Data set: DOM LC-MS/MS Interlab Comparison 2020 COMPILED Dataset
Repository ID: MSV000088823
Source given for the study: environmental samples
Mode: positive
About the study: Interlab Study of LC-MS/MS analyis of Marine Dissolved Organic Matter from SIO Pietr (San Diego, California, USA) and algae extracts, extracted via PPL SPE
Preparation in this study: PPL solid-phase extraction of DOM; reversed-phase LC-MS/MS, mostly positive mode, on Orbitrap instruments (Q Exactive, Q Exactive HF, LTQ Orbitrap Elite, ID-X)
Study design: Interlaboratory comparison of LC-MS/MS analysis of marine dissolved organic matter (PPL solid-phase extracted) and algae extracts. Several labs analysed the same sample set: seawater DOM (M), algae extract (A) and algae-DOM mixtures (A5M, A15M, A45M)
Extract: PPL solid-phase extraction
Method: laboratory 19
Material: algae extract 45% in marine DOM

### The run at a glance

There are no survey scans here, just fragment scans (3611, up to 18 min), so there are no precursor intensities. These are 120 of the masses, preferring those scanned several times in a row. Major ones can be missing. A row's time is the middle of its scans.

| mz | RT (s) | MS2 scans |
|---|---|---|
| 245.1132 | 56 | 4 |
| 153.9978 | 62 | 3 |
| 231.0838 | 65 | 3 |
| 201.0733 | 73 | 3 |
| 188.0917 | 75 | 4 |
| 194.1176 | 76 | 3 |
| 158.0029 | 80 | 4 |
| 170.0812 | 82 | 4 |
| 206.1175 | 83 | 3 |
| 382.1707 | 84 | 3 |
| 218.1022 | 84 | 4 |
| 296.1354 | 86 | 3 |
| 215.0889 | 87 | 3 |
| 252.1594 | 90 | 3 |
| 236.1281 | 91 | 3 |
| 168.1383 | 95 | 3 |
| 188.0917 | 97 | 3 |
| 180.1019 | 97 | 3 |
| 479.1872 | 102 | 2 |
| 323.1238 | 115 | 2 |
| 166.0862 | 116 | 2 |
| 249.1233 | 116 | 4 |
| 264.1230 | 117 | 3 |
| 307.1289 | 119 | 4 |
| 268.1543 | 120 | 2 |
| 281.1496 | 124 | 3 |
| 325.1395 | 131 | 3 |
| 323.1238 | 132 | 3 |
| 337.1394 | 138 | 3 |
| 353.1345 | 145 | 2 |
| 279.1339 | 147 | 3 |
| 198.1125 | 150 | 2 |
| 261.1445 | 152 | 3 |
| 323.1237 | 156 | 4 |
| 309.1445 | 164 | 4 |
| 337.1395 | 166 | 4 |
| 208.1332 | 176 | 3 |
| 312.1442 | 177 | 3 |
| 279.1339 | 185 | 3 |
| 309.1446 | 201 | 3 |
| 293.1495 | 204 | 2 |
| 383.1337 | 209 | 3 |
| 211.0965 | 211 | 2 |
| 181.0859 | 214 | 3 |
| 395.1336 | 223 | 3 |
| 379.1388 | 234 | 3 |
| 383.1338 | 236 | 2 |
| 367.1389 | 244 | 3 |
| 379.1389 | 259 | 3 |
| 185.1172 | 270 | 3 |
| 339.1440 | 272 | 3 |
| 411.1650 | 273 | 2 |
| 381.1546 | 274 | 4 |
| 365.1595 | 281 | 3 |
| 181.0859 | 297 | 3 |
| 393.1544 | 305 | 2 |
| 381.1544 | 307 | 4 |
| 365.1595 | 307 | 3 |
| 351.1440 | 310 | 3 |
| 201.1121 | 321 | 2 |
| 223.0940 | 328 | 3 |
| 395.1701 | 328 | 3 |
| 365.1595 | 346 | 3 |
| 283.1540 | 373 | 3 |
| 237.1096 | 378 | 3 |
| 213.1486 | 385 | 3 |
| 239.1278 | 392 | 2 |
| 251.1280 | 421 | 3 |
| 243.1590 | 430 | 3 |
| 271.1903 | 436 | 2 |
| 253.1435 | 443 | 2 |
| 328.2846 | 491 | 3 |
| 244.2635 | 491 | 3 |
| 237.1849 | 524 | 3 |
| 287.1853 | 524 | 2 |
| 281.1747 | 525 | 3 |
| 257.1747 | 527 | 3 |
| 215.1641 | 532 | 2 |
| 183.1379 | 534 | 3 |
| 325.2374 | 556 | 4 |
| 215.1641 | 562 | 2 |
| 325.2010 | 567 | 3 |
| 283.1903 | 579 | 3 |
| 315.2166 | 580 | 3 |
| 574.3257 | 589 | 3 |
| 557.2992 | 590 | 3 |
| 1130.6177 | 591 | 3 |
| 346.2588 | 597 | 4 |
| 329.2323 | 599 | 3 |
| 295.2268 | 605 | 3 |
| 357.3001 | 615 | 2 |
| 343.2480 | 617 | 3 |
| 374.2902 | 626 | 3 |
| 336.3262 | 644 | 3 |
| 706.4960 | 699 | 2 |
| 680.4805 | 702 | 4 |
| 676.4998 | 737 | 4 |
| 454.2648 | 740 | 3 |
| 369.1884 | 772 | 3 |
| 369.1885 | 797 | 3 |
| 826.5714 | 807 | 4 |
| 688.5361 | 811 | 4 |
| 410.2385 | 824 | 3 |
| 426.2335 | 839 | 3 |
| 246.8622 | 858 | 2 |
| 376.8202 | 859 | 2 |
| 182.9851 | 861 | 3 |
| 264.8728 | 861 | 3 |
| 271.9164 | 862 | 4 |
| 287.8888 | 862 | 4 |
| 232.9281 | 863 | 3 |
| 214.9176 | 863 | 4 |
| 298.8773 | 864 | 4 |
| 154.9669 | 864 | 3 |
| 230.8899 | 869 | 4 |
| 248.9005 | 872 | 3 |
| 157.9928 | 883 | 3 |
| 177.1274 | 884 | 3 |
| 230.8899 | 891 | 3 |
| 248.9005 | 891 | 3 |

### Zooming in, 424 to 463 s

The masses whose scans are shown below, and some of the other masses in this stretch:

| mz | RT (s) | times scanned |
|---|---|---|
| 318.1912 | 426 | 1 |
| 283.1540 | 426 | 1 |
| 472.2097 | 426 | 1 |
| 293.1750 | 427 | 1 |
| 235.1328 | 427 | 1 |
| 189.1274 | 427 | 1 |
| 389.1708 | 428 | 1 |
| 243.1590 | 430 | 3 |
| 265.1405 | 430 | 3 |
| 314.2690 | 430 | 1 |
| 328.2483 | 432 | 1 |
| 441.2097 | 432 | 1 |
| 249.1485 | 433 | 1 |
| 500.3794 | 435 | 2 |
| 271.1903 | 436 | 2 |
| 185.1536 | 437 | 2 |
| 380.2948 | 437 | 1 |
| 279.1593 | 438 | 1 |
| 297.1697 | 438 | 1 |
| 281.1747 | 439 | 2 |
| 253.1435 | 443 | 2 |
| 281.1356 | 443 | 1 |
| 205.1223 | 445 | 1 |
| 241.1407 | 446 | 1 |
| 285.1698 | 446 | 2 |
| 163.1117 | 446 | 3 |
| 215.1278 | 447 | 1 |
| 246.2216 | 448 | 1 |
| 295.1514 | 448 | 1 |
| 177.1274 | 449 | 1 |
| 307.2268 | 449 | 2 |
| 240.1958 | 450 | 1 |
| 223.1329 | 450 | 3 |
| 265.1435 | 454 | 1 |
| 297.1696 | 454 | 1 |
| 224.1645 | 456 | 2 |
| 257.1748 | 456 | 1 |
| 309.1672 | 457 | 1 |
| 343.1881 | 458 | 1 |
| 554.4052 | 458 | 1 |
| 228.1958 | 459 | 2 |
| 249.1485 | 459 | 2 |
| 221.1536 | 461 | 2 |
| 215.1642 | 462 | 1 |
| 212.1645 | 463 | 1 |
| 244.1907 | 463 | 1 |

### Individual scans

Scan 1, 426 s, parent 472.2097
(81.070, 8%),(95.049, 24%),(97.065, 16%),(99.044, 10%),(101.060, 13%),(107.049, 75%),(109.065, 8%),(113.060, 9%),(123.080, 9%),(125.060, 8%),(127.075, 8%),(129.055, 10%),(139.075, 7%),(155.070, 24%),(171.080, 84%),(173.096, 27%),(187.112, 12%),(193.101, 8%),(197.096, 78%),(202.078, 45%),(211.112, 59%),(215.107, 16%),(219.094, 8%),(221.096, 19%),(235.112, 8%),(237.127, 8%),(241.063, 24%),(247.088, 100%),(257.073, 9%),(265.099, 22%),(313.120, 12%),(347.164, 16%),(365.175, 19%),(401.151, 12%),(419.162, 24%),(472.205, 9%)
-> Best ion formula, uncertain: C23H35ClNO7+.
Peak assignments:
  472.205 = C23H35ClNO7+ precursor
  419.162 = C23H28ClO5+
  401.151 = C23H26ClO4+
  365.175 = C20H28ClNO3+•
  347.164 = C20H26ClNO2+•
  313.120 = C16H22ClO4+
  265.099 = C15H18ClO2+
  257.073 = C16H14ClO+
  247.088 = C15H16ClO+
  241.063 = C12H14ClO3+
  237.127 = C17H17O+
  235.112 = C17H15O+
  221.096 = C16H13O+
  219.094 = C14H16Cl+
  215.107 = C14H15O2+
  211.112 = C15H15O+
  197.096 = C14H13O+
  193.101 = C15H13+
  187.112 = C13H15O+
  173.096 = C12H13O+
  171.080 = C12H11O+
  155.070 = C8H11O3+
  139.075 = C8H11O2+
  129.055 = C6H9O3+
  127.075 = C7H11O2+
  125.060 = C7H9O2+
  113.060 = C6H9O2+
  109.065 = C7H9O+
  107.049 = C7H7O+
  101.060 = C5H9O2+
  99.044 = C5H7O2+
  97.065 = C6H9O+
  95.049 = C6H7O+
  81.070 = C6H9+

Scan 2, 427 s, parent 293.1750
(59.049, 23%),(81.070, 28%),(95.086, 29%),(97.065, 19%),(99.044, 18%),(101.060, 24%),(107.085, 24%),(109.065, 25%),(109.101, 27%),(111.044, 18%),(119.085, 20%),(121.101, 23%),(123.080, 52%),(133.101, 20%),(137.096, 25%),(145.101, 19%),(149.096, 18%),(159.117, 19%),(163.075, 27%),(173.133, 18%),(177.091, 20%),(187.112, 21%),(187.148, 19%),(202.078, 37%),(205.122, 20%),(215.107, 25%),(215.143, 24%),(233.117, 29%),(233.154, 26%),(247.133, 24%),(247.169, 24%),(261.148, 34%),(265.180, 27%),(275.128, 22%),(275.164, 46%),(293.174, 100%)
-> Ion C17H25O4+, likely [M+H]+ of C17H24O4; structure open.
Peak assignments:
  293.174 = C17H25O4+ precursor
  275.164 = C17H23O3+
  265.180 = C16H25O3+
  261.148 = C16H21O3+
  247.169 = C16H23O2+
  247.133 = C15H19O3+
  233.154 = C15H21O2+
  233.117 = C14H17O3+
  215.143 = C15H19O+
  215.107 = C14H15O2+
  205.122 = C13H17O2+
  187.148 = C14H19+
  187.112 = C13H15O+
  177.091 = C11H13O2+
  173.133 = C13H17+
  163.075 = C10H11O2+
  159.117 = C12H15+
  149.096 = C10H13O+
  145.101 = C11H13+
  133.101 = C10H13+
  119.085 = C9H11+
  111.044 = C6H7O2+
  109.101 = C8H13+
  109.065 = C7H9O+
  107.085 = C8H11+
  101.060 = C5H9O2+
  99.044 = C5H7O2+
  97.065 = C6H9O+
  95.086 = C7H11+
  81.070 = C6H9+
  59.049 = C3H7O+

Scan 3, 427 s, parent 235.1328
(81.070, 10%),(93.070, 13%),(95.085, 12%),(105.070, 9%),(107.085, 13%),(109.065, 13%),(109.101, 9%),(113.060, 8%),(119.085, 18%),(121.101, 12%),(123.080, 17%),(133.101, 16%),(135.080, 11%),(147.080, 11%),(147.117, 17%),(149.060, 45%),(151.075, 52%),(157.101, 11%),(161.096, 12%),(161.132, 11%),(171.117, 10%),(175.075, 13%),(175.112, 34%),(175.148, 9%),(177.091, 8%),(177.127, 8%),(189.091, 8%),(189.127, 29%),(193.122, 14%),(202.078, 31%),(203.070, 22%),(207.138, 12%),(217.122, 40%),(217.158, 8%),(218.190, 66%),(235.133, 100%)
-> Ion formula C14H19O3+; adduct and structure open.
Peak assignments:
  235.133 = C14H19O3+ precursor
  217.122 = C14H17O2+
  207.138 = C13H19O2+
  193.122 = C12H17O2+
  189.127 = C13H17O+
  189.091 = C12H13O2+
  177.127 = C12H17O+
  177.091 = C11H13O2+
  175.112 = C12H15O+
  175.075 = C11H11O2+
  171.117 = C13H15+
  161.132 = C12H17+
  161.096 = C11H13O+
  157.101 = C12H13+
  151.075 = C9H11O2+
  149.060 = C9H9O2+
  147.117 = C11H15+
  147.080 = C10H11O+
  135.080 = C9H11O+
  133.101 = C10H13+
  119.085 = C9H11+
  113.060 = C6H9O2+
  109.101 = C8H13+
  109.065 = C7H9O+
  107.085 = C8H11+
  105.070 = C8H9+
  95.085 = C7H11+
  93.070 = C7H9+
  81.070 = C6H9+

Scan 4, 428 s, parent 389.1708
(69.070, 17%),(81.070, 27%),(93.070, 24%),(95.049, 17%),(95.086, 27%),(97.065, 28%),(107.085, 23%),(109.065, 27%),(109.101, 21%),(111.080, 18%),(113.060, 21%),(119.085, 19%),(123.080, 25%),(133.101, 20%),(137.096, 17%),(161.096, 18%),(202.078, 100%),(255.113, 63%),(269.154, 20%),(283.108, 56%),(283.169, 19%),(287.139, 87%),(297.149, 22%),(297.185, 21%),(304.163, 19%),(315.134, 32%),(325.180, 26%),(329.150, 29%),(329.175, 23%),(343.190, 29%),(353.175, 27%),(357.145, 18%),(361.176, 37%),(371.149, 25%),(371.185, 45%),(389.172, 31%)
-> Best ion formula, uncertain: C20H25N2O6+.
Possible structures for C20H24N2O6 [M+H]+ (probability):
  COC(=O)CCc1c(-c2[nH]c(C=O)c(C)c2CCC(=O)OC)[nH]c(C=O)c1C, p=9%
  COC(=O)CCc1c(C=O)[nH]c(-c2[nH]c(C=O)c(CCC(=O)OC)c2C)c1C, p=9%
  none of these, p=82%
Peak assignments:
  389.172 = C20H25N2O6+ precursor
  361.176 = C19H25N2O5+
  357.145 = C19H21N2O5+
  329.150 = C18H21N2O4+
  315.134 = C17H19N2O4+
  297.149 = C19H21O3+
  287.139 = C16H19N2O3+
  283.169 = C19H23O2+
  283.108 = C16H15N2O3+
  269.154 = C18H21O2+
  255.113 = C15H15N2O2+
  161.096 = C11H13O+
  133.101 = C10H13+
  119.085 = C9H11+
  113.060 = C6H9O2+
  111.080 = C7H11O+
  109.101 = C8H13+
  109.065 = C7H9O+
  107.085 = C8H11+
  97.065 = C6H9O+
  95.086 = C7H11+
  95.049 = C6H7O+
  93.070 = C7H9+
  81.070 = C6H9+
  69.070 = C5H9+

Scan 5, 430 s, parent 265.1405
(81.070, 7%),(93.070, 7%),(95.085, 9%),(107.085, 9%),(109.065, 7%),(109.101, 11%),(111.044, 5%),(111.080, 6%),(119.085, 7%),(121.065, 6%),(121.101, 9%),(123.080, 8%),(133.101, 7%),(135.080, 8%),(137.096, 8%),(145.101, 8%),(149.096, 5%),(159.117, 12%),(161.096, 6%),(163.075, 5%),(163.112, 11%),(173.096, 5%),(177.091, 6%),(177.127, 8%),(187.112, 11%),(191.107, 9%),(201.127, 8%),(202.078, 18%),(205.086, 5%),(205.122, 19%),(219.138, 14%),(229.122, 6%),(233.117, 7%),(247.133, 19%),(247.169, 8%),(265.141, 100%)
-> Best ion formula, uncertain: C13H22NaO4+. This ion alone may not settle the call.
Peak assignments:
  265.141 = C13H22NaO4+ precursor
  205.122 = C13H17O2+
  191.107 = C12H15O2+
  187.112 = C13H15O+
  177.127 = C12H17O+
  177.091 = C11H13O2+
  173.096 = C12H13O+
  163.112 = C11H15O+
  163.075 = C10H11O2+
  161.096 = C11H13O+
  159.117 = C12H15+
  149.096 = C10H13O+
  145.101 = C11H13+
  135.080 = C9H11O+
  133.101 = C10H13+
  121.065 = C8H9O+
  119.085 = C9H11+
  111.080 = C7H11O+
  111.044 = C6H7O2+
  109.101 = C8H13+
  109.065 = C7H9O+
  107.085 = C8H11+
  95.085 = C7H11+
  93.070 = C7H9+
  81.070 = C6H9+

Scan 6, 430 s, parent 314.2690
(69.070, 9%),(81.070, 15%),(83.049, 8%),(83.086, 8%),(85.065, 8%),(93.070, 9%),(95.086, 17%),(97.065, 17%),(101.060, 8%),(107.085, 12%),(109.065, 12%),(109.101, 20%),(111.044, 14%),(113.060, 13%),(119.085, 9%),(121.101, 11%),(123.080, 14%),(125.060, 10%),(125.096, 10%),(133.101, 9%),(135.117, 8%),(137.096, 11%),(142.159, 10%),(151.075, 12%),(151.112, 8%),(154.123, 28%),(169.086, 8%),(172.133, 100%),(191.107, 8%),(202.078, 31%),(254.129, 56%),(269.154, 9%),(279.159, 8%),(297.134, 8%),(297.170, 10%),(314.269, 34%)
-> Best ion formula, uncertain: C18H36NO3+.
Peak assignments:
  314.269 = C18H36NO3+ precursor
  172.133 = C9H18NO2+
  169.086 = C9H13O3+
  154.123 = C9H16NO+
  151.112 = C10H15O+
  151.075 = C9H11O2+
  142.159 = C9H20N+
  135.117 = C10H15+
  133.101 = C10H13+
  125.096 = C8H13O+
  125.060 = C7H9O2+
  119.085 = C9H11+
  113.060 = C6H9O2+
  111.044 = C6H7O2+
  109.101 = C8H13+
  109.065 = C7H9O+
  107.085 = C8H11+
  101.060 = C5H9O2+
  97.065 = C6H9O+
  95.086 = C7H11+
  93.070 = C7H9+
  85.065 = C5H9O+
  83.086 = C6H11+
  83.049 = C5H7O+
  81.070 = C6H9+
  69.070 = C5H9+

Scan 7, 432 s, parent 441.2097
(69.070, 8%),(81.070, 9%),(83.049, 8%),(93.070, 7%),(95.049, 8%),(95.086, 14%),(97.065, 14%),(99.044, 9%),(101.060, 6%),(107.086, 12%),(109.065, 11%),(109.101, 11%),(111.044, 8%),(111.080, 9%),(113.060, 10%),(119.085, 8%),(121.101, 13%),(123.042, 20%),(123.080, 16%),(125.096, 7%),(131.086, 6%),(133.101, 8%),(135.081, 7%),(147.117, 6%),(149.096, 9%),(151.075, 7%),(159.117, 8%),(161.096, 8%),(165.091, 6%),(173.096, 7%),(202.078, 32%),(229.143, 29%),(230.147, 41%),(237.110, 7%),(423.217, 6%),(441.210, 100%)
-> Best ion formula, uncertain: C20H34NaO9+. The call may need more than this one scan.
Peak assignments:
  441.210 = C20H34NaO9+ precursor
  237.110 = C11H18NaO4+
  229.143 = C12H21O4+
  173.096 = C12H13O+
  165.091 = C10H13O2+
  161.096 = C11H13O+
  159.117 = C12H15+
  151.075 = C9H11O2+
  149.096 = C10H13O+
  147.117 = C11H15+
  135.081 = C9H11O+
  133.101 = C10H13+
  131.086 = C10H11+
  125.096 = C8H13O+
  123.042 = C5H8NaO2+
  119.085 = C9H11+
  113.060 = C6H9O2+
  111.080 = C7H11O+
  111.044 = C6H7O2+
  109.101 = C8H13+
  109.065 = C7H9O+
  107.086 = C8H11+
  101.060 = C5H9O2+
  99.044 = C5H7O2+
  97.065 = C6H9O+
  95.086 = C7H11+
  95.049 = C6H7O+
  93.070 = C7H9+
  83.049 = C5H7O+
  81.070 = C6H9+
  69.070 = C5H9+

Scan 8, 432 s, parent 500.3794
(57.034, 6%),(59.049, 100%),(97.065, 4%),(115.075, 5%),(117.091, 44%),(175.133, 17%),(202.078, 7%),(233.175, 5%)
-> Likely PPG (8), CC(O)COC(C)COC(C)COC(C)COC(C)COC(C)COC(C)COC(C)CO (C24H50O9, [M+NH4]+). Likely class: Organooxygen compounds.
Possible structures for C24H50O9 [M+NH4]+ (probability):
  PPG (8), CC(O)COC(C)COC(C)COC(C)COC(C)COC(C)COC(C)COC(C)CO, p=71%
  CC(O)COC(C)COC(C)COC(C)COCC(C)OCC(C)OCC(C)OCC(C)O, p=6%
  none of these, p=23%
Peak assignments:
  233.175 = C12H25O4+
  175.133 = C9H19O3+
  117.091 = C6H13O2+
  115.075 = C6H11O2+
  59.049 = C3H7O+
  57.034 = C3H5O+

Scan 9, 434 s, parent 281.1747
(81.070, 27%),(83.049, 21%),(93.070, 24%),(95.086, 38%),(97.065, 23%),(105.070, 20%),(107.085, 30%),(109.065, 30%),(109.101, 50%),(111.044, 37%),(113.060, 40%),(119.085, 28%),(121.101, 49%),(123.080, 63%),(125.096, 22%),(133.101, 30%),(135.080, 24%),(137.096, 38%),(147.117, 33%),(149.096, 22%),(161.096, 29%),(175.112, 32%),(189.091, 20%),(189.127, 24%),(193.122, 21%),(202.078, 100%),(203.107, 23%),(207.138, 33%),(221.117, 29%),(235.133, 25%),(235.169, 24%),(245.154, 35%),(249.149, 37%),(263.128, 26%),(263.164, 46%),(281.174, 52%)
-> Ion formula C16H25O4+; adduct and structure open.
Peak assignments:
  281.174 = C16H25O4+ precursor
  263.164 = C16H23O3+
  249.149 = C15H21O3+
  245.154 = C16H21O2+
  235.169 = C15H23O2+
  235.133 = C14H19O3+
  221.117 = C13H17O3+
  207.138 = C13H19O2+
  203.107 = C13H15O2+
  193.122 = C12H17O2+
  189.127 = C13H17O+
  175.112 = C12H15O+
  161.096 = C11H13O+
  149.096 = C10H13O+
  147.117 = C11H15+
  135.080 = C9H11O+
  133.101 = C10H13+
  125.096 = C8H13O+
  119.085 = C9H11+
  113.060 = C6H9O2+
  111.044 = C6H7O2+
  109.101 = C8H13+
  109.065 = C7H9O+
  107.085 = C8H11+
  105.070 = C8H9+
  97.065 = C6H9O+
  95.086 = C7H11+
  93.070 = C7H9+
  83.049 = C5H7O+
  81.070 = C6H9+

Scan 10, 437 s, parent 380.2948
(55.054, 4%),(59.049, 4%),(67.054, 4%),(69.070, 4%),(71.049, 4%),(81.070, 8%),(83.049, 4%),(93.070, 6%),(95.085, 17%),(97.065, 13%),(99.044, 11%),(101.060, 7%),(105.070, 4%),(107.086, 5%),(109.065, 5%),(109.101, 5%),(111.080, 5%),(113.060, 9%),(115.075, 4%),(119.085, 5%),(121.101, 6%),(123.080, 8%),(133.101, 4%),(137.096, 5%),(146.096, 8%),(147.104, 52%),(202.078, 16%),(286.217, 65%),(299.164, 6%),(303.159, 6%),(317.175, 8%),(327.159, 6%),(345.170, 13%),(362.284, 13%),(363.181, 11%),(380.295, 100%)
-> Best ion formula, uncertain: C26H38NO+.
Peak assignments:
  380.295 = C26H38NO+ precursor
  362.284 = C26H36N+
  286.217 = C19H28NO+
  147.104 = C10H13N+•
  146.096 = C10H12N+
  133.101 = C10H13+
  119.085 = C9H11+
  111.080 = C7H11O+
  109.101 = C8H13+
  109.065 = C7H9O+
  107.086 = C8H11+
  105.070 = C8H9+
  97.065 = C6H9O+
  95.085 = C7H11+
  93.070 = C7H9+
  83.049 = C5H7O+
  81.070 = C6H9+
  71.049 = C4H7O+
  69.070 = C5H9+
  67.054 = C5H7+
  59.049 = C3H7O+
  55.054 = C4H7+

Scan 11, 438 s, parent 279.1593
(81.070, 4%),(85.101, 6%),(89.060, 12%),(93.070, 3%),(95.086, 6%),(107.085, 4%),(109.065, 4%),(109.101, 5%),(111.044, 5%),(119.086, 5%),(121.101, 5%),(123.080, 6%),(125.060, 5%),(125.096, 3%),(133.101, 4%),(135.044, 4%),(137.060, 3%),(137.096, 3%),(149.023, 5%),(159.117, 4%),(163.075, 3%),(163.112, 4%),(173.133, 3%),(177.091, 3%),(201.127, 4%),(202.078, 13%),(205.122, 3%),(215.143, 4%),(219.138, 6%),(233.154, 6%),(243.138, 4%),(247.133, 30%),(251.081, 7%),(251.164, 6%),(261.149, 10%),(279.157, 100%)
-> Losses from the precursor: H2O to 261.149, CO to 251.164, CH4O to 247.133, C2H4O2 to 219.138. Low-mass fragments fit 173.133 C13H17+, 163.112 C11H15O+, 159.117 C12H15+, 137.060 C8H9O2+, 133.101 C10H13+, 125.096 C8H13O+, 125.060 C7H9O2+, 119.086 C9H11+, 111.044 C6H7O2+, 109.101 C8H13+, 109.065 C7H9O+, 107.085 C8H11+, 95.086 C7H11+, 93.070 C7H9+, 89.060 C4H9O2+, 85.101 C6H13+, 81.070 C6H9+.

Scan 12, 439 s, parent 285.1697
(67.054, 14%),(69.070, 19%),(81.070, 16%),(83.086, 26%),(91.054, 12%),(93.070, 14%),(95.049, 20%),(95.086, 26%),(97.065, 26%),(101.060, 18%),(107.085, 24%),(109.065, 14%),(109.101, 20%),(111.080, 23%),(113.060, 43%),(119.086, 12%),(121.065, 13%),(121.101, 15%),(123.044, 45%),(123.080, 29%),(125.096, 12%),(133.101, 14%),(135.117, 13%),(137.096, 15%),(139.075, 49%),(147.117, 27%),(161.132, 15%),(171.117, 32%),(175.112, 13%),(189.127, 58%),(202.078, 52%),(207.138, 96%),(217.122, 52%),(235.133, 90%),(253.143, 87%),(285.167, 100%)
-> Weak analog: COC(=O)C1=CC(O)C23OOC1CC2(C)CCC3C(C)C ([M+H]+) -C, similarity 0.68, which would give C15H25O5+. Formula candidates: C15H25O5+, score 0.77. If right, neutral C15H24O5, [M+H]+. Under C15H25O5+: assigned ions: 253.143 C14H21O4+, 235.133 C14H19O3+, 217.122 C14H17O2+, 207.138 C13H19O2+, 189.127 C13H17O+, 175.112 C12H15O+, 171.117 C13H15+, 161.132 C12H17+, 147.117 C11H15+, 139.075 C8H11O2+, 135.117 C10H15+, 133.101 C10H13+, 125.096 C8H13O+, 123.044 C7H7O2+, 121.065 C8H9O+, 119.086 C9H11+, 113.060 C6H9O2+, 111.080 C7H11O+, 109.101 C8H13+, 109.065 C7H9O+, 107.085 C8H11+, 101.060 C5H9O2+, 97.065 C6H9O+, 95.086 C7H11+, 95.049 C6H7O+, 93.070 C7H9+, 91.054 C7H7+, 83.086 C6H11+, 81.070 C6H9+, 69.070 C5H9+, 67.054 C5H7+. Losses from the precursor: CH4O to 253.143.

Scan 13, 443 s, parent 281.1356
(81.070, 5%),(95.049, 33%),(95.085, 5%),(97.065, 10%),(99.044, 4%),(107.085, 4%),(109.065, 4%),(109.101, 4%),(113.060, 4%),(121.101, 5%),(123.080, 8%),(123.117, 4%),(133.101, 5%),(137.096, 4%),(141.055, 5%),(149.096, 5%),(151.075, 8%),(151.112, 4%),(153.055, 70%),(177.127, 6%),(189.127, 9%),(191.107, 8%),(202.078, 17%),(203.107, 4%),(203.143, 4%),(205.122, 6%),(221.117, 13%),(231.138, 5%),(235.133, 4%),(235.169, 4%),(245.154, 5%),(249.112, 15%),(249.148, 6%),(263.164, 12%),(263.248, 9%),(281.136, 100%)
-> Best ion formula, uncertain: C13H22NaO5+. This ion alone may not settle the call.
Peak assignments:
  281.136 = C13H22NaO5+ precursor
  221.117 = C13H17O3+
  205.122 = C13H17O2+
  203.107 = C13H15O2+
  191.107 = C12H15O2+
  189.127 = C13H17O+
  177.127 = C12H17O+
  153.055 = C8H9O3+
  151.112 = C10H15O+
  151.075 = C9H11O2+
  149.096 = C10H13O+
  141.055 = C7H9O3+
  133.101 = C10H13+
  113.060 = C6H9O2+
  109.101 = C8H13+
  109.065 = C7H9O+
  107.085 = C8H11+
  99.044 = C5H7O2+
  97.065 = C6H9O+
  95.085 = C7H11+
  95.049 = C6H7O+
  81.070 = C6H9+

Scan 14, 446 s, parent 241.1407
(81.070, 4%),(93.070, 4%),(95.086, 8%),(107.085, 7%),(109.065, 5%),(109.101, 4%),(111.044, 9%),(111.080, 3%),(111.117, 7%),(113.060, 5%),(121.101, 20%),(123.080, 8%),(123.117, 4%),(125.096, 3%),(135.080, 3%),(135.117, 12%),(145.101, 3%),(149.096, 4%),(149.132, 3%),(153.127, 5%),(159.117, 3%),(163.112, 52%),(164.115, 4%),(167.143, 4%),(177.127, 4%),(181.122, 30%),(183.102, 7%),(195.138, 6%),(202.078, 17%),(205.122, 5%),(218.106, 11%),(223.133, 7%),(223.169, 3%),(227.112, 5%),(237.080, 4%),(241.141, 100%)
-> Best ion formula, uncertain: C11H22NaO4+. This ion alone may not settle the call.
Peak assignments:
  241.141 = C11H22NaO4+ precursor
  181.122 = C11H17O2+
  167.143 = C11H19O+
  163.112 = C11H15O+
  153.127 = C10H17O+
  149.132 = C11H17+
  149.096 = C10H13O+
  145.101 = C11H13+
  135.117 = C10H15+
  135.080 = C9H11O+
  125.096 = C8H13O+
  113.060 = C6H9O2+
  111.117 = C8H15+
  111.080 = C7H11O+
  111.044 = C6H7O2+
  109.101 = C8H13+
  109.065 = C7H9O+
  107.085 = C8H11+
  95.086 = C7H11+
  93.070 = C7H9+
  81.070 = C6H9+

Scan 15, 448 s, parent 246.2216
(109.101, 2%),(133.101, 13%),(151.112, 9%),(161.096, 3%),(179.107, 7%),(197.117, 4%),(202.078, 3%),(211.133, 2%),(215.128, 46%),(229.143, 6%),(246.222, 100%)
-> Low-mass fragments fit 133.101 C10H13+, 109.101 C8H13+.

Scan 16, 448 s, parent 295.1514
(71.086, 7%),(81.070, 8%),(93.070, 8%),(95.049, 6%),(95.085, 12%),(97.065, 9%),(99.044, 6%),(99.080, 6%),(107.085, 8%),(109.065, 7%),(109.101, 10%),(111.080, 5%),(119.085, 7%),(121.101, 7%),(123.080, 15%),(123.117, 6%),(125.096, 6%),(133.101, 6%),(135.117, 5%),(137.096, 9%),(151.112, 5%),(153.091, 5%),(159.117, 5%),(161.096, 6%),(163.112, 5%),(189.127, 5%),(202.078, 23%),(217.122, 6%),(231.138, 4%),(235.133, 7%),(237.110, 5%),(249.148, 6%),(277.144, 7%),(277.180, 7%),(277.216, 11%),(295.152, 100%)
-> Ion C14H24NaO5+, likely [M+Na]+ of C14H24O5; structure open.
Peak assignments:
  295.152 = C14H24NaO5+ precursor
  237.110 = C11H18NaO4+
  235.133 = C14H19O3+
  217.122 = C14H17O2+
  189.127 = C13H17O+
  163.112 = C11H15O+
  161.096 = C11H13O+
  159.117 = C12H15+
  153.091 = C9H13O2+
  151.112 = C10H15O+
  135.117 = C10H15+
  133.101 = C10H13+
  125.096 = C8H13O+
  119.085 = C9H11+
  111.080 = C7H11O+
  109.101 = C8H13+
  109.065 = C7H9O+
  107.085 = C8H11+
  99.080 = C6H11O+
  99.044 = C5H7O2+
  97.065 = C6H9O+
  95.085 = C7H11+
  95.049 = C6H7O+
  93.070 = C7H9+
  81.070 = C6H9+
  71.086 = C5H11+

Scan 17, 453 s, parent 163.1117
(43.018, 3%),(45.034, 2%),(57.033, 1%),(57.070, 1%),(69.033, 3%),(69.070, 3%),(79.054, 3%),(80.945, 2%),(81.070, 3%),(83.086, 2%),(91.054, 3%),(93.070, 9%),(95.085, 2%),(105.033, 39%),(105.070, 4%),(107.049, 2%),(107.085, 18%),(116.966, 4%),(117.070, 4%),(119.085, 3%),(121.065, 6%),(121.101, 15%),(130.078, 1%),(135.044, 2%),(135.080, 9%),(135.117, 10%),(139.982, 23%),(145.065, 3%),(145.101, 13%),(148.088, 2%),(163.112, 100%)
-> Ion formula C11H15O+; adduct and structure open.
Peak assignments:
  163.112 = C11H15O+ precursor
  145.101 = C11H13+
  135.117 = C10H15+
  135.080 = C9H11O+
  121.065 = C8H9O+
  119.085 = C9H11+
  117.070 = C9H9+
  107.085 = C8H11+
  105.070 = C8H9+
  105.033 = C7H5O+
  95.085 = C7H11+
  93.070 = C7H9+
  91.054 = C7H7+
  81.070 = C6H9+
  79.054 = C6H7+
  69.070 = C5H9+
  69.033 = C4H5O+
  45.034 = C2H5O+
  43.018 = C2H3O+

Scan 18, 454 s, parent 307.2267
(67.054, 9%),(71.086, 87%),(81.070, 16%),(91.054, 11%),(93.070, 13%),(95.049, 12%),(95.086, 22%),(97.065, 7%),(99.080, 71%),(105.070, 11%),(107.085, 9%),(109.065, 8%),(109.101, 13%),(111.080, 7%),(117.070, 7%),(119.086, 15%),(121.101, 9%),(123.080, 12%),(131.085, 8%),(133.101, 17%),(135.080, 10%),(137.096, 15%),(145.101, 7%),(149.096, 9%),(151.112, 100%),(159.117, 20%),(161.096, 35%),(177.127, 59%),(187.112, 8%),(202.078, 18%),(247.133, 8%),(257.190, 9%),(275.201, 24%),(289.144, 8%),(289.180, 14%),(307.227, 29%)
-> Ion formula C19H31O3+; adduct and structure open.
Possible structures for C19H30O3 [M+H]+ (probability):
  methyl 9-(5-pentylfuran-2-yl)non-8-enoate, CCCCCc1ccc(C=CCCCCCCC(=O)OC)o1, p=8%
  CCC=CCC1C(=O)C=CC1CCCCCCCC(=O)OC, p=4%
  none of these, p=88%
Peak assignments:
  307.227 = C19H31O3+ precursor
  275.201 = C18H27O2+
  257.190 = C18H25O+
  177.127 = C12H17O+
  161.096 = C11H13O+
  159.117 = C12H15+
  151.112 = C10H15O+
  149.096 = C10H13O+
  145.101 = C11H13+
  135.080 = C9H11O+
  133.101 = C10H13+
  131.085 = C10H11+
  119.086 = C9H11+
  117.070 = C9H9+
  111.080 = C7H11O+
  109.101 = C8H13+
  109.065 = C7H9O+
  107.085 = C8H11+
  105.070 = C8H9+
  99.080 = C6H11O+
  97.065 = C6H9O+
  95.086 = C7H11+
  95.049 = C6H7O+
  93.070 = C7H9+
  91.054 = C7H7+
  81.070 = C6H9+
  71.086 = C5H11+
  67.054 = C5H7+

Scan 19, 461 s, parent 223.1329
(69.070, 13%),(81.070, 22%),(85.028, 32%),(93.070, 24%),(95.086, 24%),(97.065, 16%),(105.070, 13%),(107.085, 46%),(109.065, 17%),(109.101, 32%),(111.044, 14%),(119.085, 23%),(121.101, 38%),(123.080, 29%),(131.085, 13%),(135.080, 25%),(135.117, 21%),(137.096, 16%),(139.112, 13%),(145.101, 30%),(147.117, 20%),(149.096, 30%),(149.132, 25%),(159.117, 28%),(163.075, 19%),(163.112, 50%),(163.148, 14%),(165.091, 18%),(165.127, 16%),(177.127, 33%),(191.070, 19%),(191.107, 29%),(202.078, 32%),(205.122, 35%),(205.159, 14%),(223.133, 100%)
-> Ion formula C13H19O3+; adduct and structure open.
Peak assignments:
  223.133 = C13H19O3+ precursor
  205.122 = C13H17O2+
  191.107 = C12H15O2+
  177.127 = C12H17O+
  165.127 = C11H17O+
  165.091 = C10H13O2+
  163.112 = C11H15O+
  163.075 = C10H11O2+
  159.117 = C12H15+
  149.132 = C11H17+
  149.096 = C10H13O+
  147.117 = C11H15+
  145.101 = C11H13+
  139.112 = C9H15O+
  135.117 = C10H15+
  135.080 = C9H11O+
  131.085 = C10H11+
  119.085 = C9H11+
  111.044 = C6H7O2+
  109.101 = C8H13+
  109.065 = C7H9O+
  107.085 = C8H11+
  105.070 = C8H9+
  97.065 = C6H9O+
  95.086 = C7H11+
  93.070 = C7H9+
  85.028 = C4H5O2+
  81.070 = C6H9+
  69.070 = C5H9+

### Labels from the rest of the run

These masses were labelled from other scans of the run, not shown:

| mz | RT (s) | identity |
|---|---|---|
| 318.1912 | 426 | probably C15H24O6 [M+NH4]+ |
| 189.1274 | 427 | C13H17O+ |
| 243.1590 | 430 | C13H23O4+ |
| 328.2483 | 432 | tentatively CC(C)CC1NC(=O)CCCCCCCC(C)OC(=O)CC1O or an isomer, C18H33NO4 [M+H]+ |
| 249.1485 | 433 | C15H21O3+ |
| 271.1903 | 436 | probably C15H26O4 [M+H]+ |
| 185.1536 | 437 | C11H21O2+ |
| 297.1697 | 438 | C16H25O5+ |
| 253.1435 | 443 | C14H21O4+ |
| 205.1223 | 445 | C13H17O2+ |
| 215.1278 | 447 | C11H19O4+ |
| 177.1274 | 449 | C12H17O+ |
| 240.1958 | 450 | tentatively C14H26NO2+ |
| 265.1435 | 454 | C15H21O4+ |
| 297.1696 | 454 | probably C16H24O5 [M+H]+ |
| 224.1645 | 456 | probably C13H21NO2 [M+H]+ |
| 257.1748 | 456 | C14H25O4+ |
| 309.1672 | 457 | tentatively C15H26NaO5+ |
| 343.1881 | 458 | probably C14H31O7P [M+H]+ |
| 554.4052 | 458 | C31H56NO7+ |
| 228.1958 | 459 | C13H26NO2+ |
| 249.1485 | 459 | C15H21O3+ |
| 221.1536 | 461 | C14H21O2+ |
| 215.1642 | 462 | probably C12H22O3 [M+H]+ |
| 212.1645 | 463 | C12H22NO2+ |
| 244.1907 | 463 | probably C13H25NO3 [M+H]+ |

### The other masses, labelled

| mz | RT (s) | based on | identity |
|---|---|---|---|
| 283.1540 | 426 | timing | probably [M+H-H2O]+ of the molecule that gives 318.1912 (C15H24O6) |
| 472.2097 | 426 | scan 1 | tentatively C23H35ClNO7+ |
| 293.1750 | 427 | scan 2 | probably C17H24O4 [M+H]+ |
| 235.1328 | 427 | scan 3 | C14H19O3+ |
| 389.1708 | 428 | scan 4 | tentatively C20H25N2O6+ |
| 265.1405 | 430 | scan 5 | tentatively C13H22NaO4+ |
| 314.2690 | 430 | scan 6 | tentatively C18H36NO3+ |
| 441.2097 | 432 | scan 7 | tentatively C20H34NaO9+ |
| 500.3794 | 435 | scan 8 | likely PPG (8), C24H50O9 [M+NH4]+, usually a lab contaminant |
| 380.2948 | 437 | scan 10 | tentatively C26H38NO+ |
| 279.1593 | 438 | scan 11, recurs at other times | unassigned (perhaps background, or a peak's tail) |
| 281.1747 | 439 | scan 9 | C16H25O4+ |
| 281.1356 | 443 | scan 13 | tentatively C13H22NaO5+ |
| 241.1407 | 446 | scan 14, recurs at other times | tentatively C11H22NaO4+ (perhaps background, or a peak's tail) |
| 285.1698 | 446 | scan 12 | unassigned |
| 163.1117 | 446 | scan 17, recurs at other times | C11H15O+ (perhaps background, or a peak's tail) |
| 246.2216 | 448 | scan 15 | unassigned |
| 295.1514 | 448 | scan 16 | probably C14H24O5 [M+Na]+ |
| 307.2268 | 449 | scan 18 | C19H31O3+ |
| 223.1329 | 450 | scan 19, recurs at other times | C13H19O3+ (perhaps background, or a peak's tail) |

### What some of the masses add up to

- At 426 s, 2 masses probably come from one molecule, C15H24O6: 318.1912 [M+NH4]+ and 283.1540 [M+H-H2O]+.